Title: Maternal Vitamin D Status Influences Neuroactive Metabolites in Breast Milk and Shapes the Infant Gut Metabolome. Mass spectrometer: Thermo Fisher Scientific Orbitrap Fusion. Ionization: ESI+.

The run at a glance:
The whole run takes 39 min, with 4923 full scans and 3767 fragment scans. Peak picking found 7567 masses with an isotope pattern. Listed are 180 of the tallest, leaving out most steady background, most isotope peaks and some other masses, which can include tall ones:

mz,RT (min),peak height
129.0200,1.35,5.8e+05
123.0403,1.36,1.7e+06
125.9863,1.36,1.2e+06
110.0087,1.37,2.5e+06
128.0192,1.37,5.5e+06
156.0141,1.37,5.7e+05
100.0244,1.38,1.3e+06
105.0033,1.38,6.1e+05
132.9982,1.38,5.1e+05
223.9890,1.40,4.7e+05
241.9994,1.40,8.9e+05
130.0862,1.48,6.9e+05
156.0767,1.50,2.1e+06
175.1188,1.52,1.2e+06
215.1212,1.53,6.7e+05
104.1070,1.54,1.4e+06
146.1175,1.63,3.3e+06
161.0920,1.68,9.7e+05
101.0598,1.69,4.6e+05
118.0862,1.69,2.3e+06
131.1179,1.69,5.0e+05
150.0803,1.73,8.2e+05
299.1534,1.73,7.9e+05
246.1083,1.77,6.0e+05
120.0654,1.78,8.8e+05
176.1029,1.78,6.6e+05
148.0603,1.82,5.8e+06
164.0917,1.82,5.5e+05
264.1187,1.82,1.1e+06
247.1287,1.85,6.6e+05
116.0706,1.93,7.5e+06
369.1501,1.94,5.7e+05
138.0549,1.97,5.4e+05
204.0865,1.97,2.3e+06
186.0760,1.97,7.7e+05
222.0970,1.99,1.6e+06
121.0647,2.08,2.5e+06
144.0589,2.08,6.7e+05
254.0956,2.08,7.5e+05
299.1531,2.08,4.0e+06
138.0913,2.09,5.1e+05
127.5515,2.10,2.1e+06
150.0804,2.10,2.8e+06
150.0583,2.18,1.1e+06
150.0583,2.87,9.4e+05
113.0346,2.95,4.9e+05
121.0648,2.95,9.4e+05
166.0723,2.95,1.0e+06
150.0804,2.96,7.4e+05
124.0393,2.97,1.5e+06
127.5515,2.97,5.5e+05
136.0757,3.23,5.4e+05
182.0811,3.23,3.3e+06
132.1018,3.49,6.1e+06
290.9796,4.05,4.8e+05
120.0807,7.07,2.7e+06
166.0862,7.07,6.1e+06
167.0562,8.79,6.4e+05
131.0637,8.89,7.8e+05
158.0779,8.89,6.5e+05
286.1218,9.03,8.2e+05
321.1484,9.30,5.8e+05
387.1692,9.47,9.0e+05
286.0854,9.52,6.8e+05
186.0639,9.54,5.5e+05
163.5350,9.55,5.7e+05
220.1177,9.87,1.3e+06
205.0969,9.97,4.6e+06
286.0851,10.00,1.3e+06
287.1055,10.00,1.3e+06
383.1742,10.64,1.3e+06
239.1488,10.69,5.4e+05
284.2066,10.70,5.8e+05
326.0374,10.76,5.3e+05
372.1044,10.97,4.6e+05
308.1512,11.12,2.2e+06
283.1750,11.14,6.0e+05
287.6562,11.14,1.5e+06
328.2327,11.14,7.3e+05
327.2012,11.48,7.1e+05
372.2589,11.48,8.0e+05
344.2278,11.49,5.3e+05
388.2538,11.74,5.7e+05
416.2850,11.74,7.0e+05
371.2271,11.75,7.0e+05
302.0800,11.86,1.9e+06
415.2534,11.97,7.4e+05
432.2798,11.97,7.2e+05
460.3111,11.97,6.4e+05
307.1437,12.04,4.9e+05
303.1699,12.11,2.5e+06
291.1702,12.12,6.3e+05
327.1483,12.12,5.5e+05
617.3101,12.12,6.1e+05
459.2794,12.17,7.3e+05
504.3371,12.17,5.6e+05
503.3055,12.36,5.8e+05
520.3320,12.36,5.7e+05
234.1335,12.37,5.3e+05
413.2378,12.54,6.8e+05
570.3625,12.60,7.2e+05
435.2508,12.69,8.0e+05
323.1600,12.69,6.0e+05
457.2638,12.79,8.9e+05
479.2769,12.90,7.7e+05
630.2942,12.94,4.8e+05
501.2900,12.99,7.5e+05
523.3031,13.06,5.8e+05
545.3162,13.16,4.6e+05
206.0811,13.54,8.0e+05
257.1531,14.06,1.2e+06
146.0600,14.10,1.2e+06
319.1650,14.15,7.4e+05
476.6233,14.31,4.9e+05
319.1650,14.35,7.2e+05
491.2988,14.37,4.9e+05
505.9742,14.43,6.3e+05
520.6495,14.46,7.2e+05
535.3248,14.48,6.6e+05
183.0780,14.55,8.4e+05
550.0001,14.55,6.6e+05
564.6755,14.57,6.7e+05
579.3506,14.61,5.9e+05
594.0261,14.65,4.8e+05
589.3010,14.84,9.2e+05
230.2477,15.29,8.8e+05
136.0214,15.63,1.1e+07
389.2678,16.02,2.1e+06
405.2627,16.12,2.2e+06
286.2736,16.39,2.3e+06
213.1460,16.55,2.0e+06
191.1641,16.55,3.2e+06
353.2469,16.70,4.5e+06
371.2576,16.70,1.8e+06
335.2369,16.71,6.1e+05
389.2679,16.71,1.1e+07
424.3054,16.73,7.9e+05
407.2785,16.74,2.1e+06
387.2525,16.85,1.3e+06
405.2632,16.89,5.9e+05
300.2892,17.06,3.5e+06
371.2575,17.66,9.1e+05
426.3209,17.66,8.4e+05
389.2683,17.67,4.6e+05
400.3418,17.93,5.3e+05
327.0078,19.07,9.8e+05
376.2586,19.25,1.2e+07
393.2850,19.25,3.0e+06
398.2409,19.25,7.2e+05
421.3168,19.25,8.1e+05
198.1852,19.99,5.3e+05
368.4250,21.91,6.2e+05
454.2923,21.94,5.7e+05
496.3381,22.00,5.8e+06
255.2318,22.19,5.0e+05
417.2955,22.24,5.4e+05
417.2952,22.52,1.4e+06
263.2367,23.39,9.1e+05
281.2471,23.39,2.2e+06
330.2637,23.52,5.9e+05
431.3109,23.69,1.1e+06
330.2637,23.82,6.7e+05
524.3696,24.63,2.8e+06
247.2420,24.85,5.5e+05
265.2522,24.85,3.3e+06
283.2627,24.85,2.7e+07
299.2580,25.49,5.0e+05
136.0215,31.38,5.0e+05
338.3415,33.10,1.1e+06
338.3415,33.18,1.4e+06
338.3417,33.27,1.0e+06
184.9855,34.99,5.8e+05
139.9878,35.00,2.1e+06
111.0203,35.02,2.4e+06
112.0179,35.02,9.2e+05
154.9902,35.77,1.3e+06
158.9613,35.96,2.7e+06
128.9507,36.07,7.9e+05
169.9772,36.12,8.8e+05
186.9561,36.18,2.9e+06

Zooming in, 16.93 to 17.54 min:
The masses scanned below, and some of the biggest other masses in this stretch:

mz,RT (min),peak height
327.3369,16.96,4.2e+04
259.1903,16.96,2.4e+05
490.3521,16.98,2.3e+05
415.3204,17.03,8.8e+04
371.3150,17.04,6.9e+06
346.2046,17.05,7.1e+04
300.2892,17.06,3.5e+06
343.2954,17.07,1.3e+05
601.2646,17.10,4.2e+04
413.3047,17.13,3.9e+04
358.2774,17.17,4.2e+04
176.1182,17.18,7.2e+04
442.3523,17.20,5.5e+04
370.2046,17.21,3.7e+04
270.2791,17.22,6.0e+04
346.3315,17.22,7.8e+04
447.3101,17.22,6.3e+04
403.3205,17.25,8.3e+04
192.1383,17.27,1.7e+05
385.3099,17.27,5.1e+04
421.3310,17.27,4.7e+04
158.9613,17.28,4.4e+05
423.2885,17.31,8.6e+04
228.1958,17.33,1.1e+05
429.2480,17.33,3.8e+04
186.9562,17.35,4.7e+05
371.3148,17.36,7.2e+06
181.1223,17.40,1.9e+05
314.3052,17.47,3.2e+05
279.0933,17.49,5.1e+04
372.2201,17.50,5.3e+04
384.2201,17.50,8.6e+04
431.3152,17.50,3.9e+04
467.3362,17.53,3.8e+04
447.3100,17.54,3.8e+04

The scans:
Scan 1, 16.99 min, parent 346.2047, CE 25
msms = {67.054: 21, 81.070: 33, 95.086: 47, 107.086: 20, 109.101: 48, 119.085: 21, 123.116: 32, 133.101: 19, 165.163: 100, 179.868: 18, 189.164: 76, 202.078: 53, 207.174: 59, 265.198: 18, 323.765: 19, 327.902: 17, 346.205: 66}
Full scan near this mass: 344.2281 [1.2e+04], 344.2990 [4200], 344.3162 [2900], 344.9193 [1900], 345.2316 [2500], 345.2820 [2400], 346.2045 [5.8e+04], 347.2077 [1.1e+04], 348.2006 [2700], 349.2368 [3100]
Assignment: Composition C17H32NO4S+; not identified further. (p = 0.97).
Peaks:
346.205: C17H32NO4S+ precursor
207.174: C14H23O+
189.164: C14H21+
165.163: C12H21+
133.101: C10H13+
123.116: C9H15+
119.085: C9H11+
109.101: C8H13+
107.086: C8H11+
95.086: C7H11+
81.070: C6H9+
67.054: C5H7+

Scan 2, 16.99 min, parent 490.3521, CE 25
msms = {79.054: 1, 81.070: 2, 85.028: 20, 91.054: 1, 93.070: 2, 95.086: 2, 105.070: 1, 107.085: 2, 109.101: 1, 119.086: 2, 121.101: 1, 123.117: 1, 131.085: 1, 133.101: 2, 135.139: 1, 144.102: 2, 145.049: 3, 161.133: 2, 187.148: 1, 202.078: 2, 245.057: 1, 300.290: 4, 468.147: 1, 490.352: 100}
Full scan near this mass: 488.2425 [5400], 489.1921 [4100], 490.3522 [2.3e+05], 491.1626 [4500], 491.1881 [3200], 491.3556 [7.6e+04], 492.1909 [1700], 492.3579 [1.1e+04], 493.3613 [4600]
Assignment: Composition C29H48NO5+; not identified further. (p = 1.00). Likely class: Fatty Acyls.
Peaks:
490.352: C29H48NO5+ precursor
300.290: C18H38NO2+
187.148: C14H19+
161.133: C12H17+
145.049: C6H9O4+
144.102: C7H14NO2+
133.101: C10H13+
131.085: C10H11+
123.117: C9H15+
121.101: C9H13+
119.086: C9H11+
109.101: C8H13+
107.085: C8H11+
105.070: C8H9+
95.086: C7H11+
93.070: C7H9+
91.054: C7H7+
85.028: C4H5O2+
81.070: C6H9+
79.054: C6H7+

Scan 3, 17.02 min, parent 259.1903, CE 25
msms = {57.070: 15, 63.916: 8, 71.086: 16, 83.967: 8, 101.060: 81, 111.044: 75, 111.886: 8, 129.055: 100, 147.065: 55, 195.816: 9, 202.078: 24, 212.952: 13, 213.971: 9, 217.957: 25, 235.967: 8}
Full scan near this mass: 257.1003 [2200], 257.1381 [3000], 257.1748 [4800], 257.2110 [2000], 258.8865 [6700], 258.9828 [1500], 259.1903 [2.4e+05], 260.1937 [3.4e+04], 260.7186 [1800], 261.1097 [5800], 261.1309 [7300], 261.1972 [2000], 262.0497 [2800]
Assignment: C14H27O4+; most likely C14H26O4 as [M+H]+. No structure assigned. (p = 0.97).
Chance of each structure for C14H26O4 [M+H]+:
Mono(2-ethylhexyl) adipate, CCCCC(CC)COC(=O)CCCCC(=O)O, p=0.11
Diisobutyl adipate, CC(C)COC(=O)CCCCC(=O)OCC(C)C, p=0.06
dibutyladipate, CCCCOC(=O)CCCCC(=O)OCCCC, p=0.04
not listed, p=0.79
Peaks:
147.065: C6H11O4+
129.055: C6H9O3+
111.044: C6H7O2+
101.060: C5H9O2+
71.086: C5H11+
57.070: C4H9+

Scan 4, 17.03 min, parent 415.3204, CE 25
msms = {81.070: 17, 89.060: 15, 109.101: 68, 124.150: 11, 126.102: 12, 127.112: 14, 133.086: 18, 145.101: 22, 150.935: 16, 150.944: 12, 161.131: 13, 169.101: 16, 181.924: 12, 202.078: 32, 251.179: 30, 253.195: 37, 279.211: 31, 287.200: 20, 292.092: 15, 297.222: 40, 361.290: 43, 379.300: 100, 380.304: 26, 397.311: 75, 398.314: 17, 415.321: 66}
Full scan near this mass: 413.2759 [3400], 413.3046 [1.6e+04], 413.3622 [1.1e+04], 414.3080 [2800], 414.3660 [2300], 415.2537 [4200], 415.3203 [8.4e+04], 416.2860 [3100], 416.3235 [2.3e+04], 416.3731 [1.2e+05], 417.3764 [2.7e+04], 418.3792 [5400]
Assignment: Composition C27H43O3+; not identified further. (p = 0.94).
Peaks:
415.321: C27H43O3+ precursor
397.311: C27H41O2+ loss of H2O
379.300: C27H39O+ loss of 2 H2O
361.290: C27H37+ loss of 3 H2O
297.222: C21H29O+
287.200: C19H27O2+
253.195: C19H25+
169.101: C13H13+
161.131: C12H17+
145.101: C11H13+
127.112: C8H15O+
109.101: C8H13+
81.070: C6H9+

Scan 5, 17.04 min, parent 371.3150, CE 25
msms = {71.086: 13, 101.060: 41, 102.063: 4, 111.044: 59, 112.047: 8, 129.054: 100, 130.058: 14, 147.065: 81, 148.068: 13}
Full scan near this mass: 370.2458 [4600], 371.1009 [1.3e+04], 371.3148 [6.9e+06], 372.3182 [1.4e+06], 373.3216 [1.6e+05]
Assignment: [M+H]+ of Di(2-ethylhexyl) adipate (C22H42O4); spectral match. CCCCC(CC)COC(=O)CCCCC(=O)OCC(CC)CCCC. Belongs to Fatty Acyls.
Peaks:
147.065: C6H11O4+
129.054: C6H9O3+
111.044: C6H7O2+
101.060: C5H9O2+
71.086: C5H11+

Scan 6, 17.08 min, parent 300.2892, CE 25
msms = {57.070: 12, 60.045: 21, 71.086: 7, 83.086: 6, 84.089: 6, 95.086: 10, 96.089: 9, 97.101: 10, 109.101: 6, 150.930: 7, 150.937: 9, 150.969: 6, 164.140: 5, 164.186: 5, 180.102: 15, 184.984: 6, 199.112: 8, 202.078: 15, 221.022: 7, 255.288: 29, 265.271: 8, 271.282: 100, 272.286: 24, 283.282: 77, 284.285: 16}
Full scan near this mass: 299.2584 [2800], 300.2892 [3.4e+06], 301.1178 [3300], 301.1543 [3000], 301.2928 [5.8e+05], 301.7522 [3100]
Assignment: Tentative composition C18H38NO2+. Much of the strong signal is not assigned to this ion.

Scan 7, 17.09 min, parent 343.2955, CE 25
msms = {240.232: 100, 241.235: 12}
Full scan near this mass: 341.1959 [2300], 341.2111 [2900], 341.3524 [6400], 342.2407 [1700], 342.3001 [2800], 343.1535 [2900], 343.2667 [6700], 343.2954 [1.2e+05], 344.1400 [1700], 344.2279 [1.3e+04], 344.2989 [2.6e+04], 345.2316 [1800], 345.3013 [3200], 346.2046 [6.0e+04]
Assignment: Composition C19H39N2O3+; not identified further. (p = 1.00). Likely class: Carboxylic acids and derivatives.
Peaks:
240.232: C15H30NO+

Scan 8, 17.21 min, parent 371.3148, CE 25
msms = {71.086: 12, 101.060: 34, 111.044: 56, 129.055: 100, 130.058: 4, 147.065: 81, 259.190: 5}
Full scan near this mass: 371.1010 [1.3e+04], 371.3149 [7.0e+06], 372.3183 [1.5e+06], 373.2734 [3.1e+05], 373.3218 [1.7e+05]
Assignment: Neutral formula C22H42O4 ([M+H]+); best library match Di(2-ethylhexyl) adipate, SMILES CCCCC(CC)COC(=O)CCCCC(=O)OCC(CC)CCCC. (Lipids and lipid-like molecules > Fatty Acyls).
Peaks:
259.190: C14H27O4+ from *OC(=O)CCCCC(=O)OCC(CC)CCCC
147.065: C6H11O4+
129.055: C6H9O3+
111.044: C6H7O2+
101.060: C5H9O2+
71.086: C5H11+

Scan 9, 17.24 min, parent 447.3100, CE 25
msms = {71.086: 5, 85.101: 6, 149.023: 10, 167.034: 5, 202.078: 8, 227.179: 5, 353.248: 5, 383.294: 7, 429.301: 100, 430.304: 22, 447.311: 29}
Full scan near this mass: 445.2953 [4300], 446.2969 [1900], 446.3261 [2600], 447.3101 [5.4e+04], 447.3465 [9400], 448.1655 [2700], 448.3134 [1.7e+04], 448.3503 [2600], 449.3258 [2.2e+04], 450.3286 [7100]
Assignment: Composition C27H43O5+; not identified further. (p = 0.97).
Peaks:
447.311: C27H43O5+ precursor
429.301: C27H41O4+ loss of H2O
383.294: C26H39O2+ loss of CH2O2 + H2O
353.248: C24H33O2+
227.179: C17H23+
167.034: C8H7O4+
149.023: C8H5O3+
85.101: C6H13+
71.086: C5H11+

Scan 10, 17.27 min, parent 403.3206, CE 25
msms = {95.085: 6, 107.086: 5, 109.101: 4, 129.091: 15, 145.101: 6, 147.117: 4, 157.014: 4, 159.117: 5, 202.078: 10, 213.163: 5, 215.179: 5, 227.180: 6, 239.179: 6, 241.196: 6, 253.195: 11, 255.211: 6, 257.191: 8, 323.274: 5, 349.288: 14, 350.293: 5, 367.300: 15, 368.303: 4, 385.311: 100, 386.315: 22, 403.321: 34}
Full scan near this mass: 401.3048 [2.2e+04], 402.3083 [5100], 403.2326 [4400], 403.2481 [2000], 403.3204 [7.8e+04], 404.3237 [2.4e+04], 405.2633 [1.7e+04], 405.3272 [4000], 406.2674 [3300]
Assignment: Composition C26H43O3+; not identified further. (p = 1.00). Likely class: Steroids and steroid derivatives.
Peaks:
403.321: C26H43O3+ precursor
385.311: C26H41O2+ loss of H2O
367.300: C26H39O+ loss of 2 H2O
349.288: C26H37+ loss of 3 H2O
323.274: C24H35+
257.191: C18H25O+
255.211: C19H27+
241.196: C18H25+
227.180: C17H23+
215.179: C16H23+
213.163: C16H21+
159.117: C12H15+
147.117: C11H15+
145.101: C11H13+
129.091: C7H13O2+
109.101: C8H13+
107.086: C8H11+
95.085: C7H11+

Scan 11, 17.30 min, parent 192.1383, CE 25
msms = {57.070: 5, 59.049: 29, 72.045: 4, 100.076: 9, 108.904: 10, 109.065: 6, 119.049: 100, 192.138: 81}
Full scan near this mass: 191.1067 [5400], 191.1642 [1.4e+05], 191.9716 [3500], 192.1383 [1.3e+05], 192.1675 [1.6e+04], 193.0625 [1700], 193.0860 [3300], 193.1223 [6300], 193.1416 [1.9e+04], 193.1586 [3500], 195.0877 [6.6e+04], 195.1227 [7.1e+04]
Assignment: Composition C12H18NO+; not identified further. (p = 1.00). Likely class: Benzene and substituted derivatives.
Peaks:
192.138: C12H18NO+ precursor
119.049: C8H7O+ loss of C4H11N
109.065: C7H9O+ loss of C5H9N
100.076: C5H10NO+ loss of C7H8
72.045: C3H6NO+
59.049: C3H7O+
57.070: C4H9+

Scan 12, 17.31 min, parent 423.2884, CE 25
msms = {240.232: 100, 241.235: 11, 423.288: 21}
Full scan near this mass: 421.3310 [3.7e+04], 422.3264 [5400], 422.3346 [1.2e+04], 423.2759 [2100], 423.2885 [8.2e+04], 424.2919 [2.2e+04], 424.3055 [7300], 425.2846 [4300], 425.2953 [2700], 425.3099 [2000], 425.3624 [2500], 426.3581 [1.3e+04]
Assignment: Likely CCCCCCCCCCCC(=O)NCCC[N+](C)(C)CC(O)CS(=O)(=O)[O-] or a close isomer (C20H42N2O5S, [M+H]+). (p = 0.78). Likely class: Fatty Acyls.
Peaks:
423.288: C20H43N2O5S+ precursor
240.232: C15H30NO+

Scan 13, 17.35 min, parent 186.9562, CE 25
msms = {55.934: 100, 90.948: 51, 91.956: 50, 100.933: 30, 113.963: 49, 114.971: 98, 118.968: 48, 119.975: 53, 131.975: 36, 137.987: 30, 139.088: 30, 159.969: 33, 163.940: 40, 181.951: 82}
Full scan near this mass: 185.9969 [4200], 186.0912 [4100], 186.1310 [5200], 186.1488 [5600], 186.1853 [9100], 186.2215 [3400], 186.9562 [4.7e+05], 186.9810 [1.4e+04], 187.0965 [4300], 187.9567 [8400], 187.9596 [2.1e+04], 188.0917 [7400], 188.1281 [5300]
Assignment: Likely inorganic or metal-containing ion. (p = 0.80)

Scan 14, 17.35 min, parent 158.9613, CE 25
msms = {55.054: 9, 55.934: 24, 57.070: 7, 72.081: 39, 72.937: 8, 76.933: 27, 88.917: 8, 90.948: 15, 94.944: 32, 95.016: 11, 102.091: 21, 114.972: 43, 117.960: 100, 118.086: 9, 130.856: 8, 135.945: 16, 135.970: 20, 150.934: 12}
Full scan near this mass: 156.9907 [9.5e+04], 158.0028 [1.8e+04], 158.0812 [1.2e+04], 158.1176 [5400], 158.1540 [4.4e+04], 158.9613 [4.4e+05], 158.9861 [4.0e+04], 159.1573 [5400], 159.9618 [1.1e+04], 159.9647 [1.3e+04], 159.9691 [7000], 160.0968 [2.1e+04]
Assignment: Likely salt cluster ion. (p = 0.80)

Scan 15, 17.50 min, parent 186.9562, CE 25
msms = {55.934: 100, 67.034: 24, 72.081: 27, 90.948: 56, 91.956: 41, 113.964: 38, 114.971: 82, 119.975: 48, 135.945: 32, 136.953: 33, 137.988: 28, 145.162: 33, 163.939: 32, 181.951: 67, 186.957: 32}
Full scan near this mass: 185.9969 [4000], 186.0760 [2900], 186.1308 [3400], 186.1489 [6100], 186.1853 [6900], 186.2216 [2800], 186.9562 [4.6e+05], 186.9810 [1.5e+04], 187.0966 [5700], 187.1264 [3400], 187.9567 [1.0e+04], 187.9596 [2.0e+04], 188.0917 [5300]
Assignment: Likely inorganic or metal-containing ion. (p = 0.80)

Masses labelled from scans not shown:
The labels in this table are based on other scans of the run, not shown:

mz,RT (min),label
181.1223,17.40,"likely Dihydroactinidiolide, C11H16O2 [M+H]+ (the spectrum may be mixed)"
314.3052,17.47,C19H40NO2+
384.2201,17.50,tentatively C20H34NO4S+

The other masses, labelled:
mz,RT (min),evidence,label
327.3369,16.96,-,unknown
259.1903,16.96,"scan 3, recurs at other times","probably C14H26O4 [M+H]+ (perhaps background, or a peak's tail)"
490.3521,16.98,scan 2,C29H48NO5+
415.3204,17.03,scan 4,C27H43O3+
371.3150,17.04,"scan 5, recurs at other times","putatively Di(2-ethylhexyl) adipate, C22H42O4 [M+H]+, usually a lab contaminant (perhaps background, or a peak's tail)"
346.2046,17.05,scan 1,C17H32NO4S+
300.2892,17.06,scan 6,tentatively C18H38NO2+ (the spectrum may be mixed)
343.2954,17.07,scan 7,C19H39N2O3+
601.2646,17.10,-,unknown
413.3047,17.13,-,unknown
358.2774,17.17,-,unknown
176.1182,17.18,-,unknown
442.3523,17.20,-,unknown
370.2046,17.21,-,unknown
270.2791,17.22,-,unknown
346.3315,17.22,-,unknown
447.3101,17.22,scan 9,C27H43O5+
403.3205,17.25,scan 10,C26H43O3+
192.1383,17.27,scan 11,C12H18NO+
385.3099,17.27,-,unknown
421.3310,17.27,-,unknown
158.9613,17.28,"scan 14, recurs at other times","probably a salt cluster ion (perhaps background, or a peak's tail)"
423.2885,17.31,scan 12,"likely CCCCCCCCCCCC(=O)NCCC[N+](C)(C)CC(O)CS(=O)(=O)[O-] or an isomer, C20H42N2O5S [M+H]+, usually a lab contaminant"
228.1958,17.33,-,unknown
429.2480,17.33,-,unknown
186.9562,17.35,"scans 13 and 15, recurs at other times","probably an inorganic or metal-containing ion (perhaps background, or a peak's tail)"
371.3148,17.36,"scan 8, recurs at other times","putatively Di(2-ethylhexyl) adipate, C22H42O4 [M+H]+, usually a lab contaminant (perhaps background, or a peak's tail)"
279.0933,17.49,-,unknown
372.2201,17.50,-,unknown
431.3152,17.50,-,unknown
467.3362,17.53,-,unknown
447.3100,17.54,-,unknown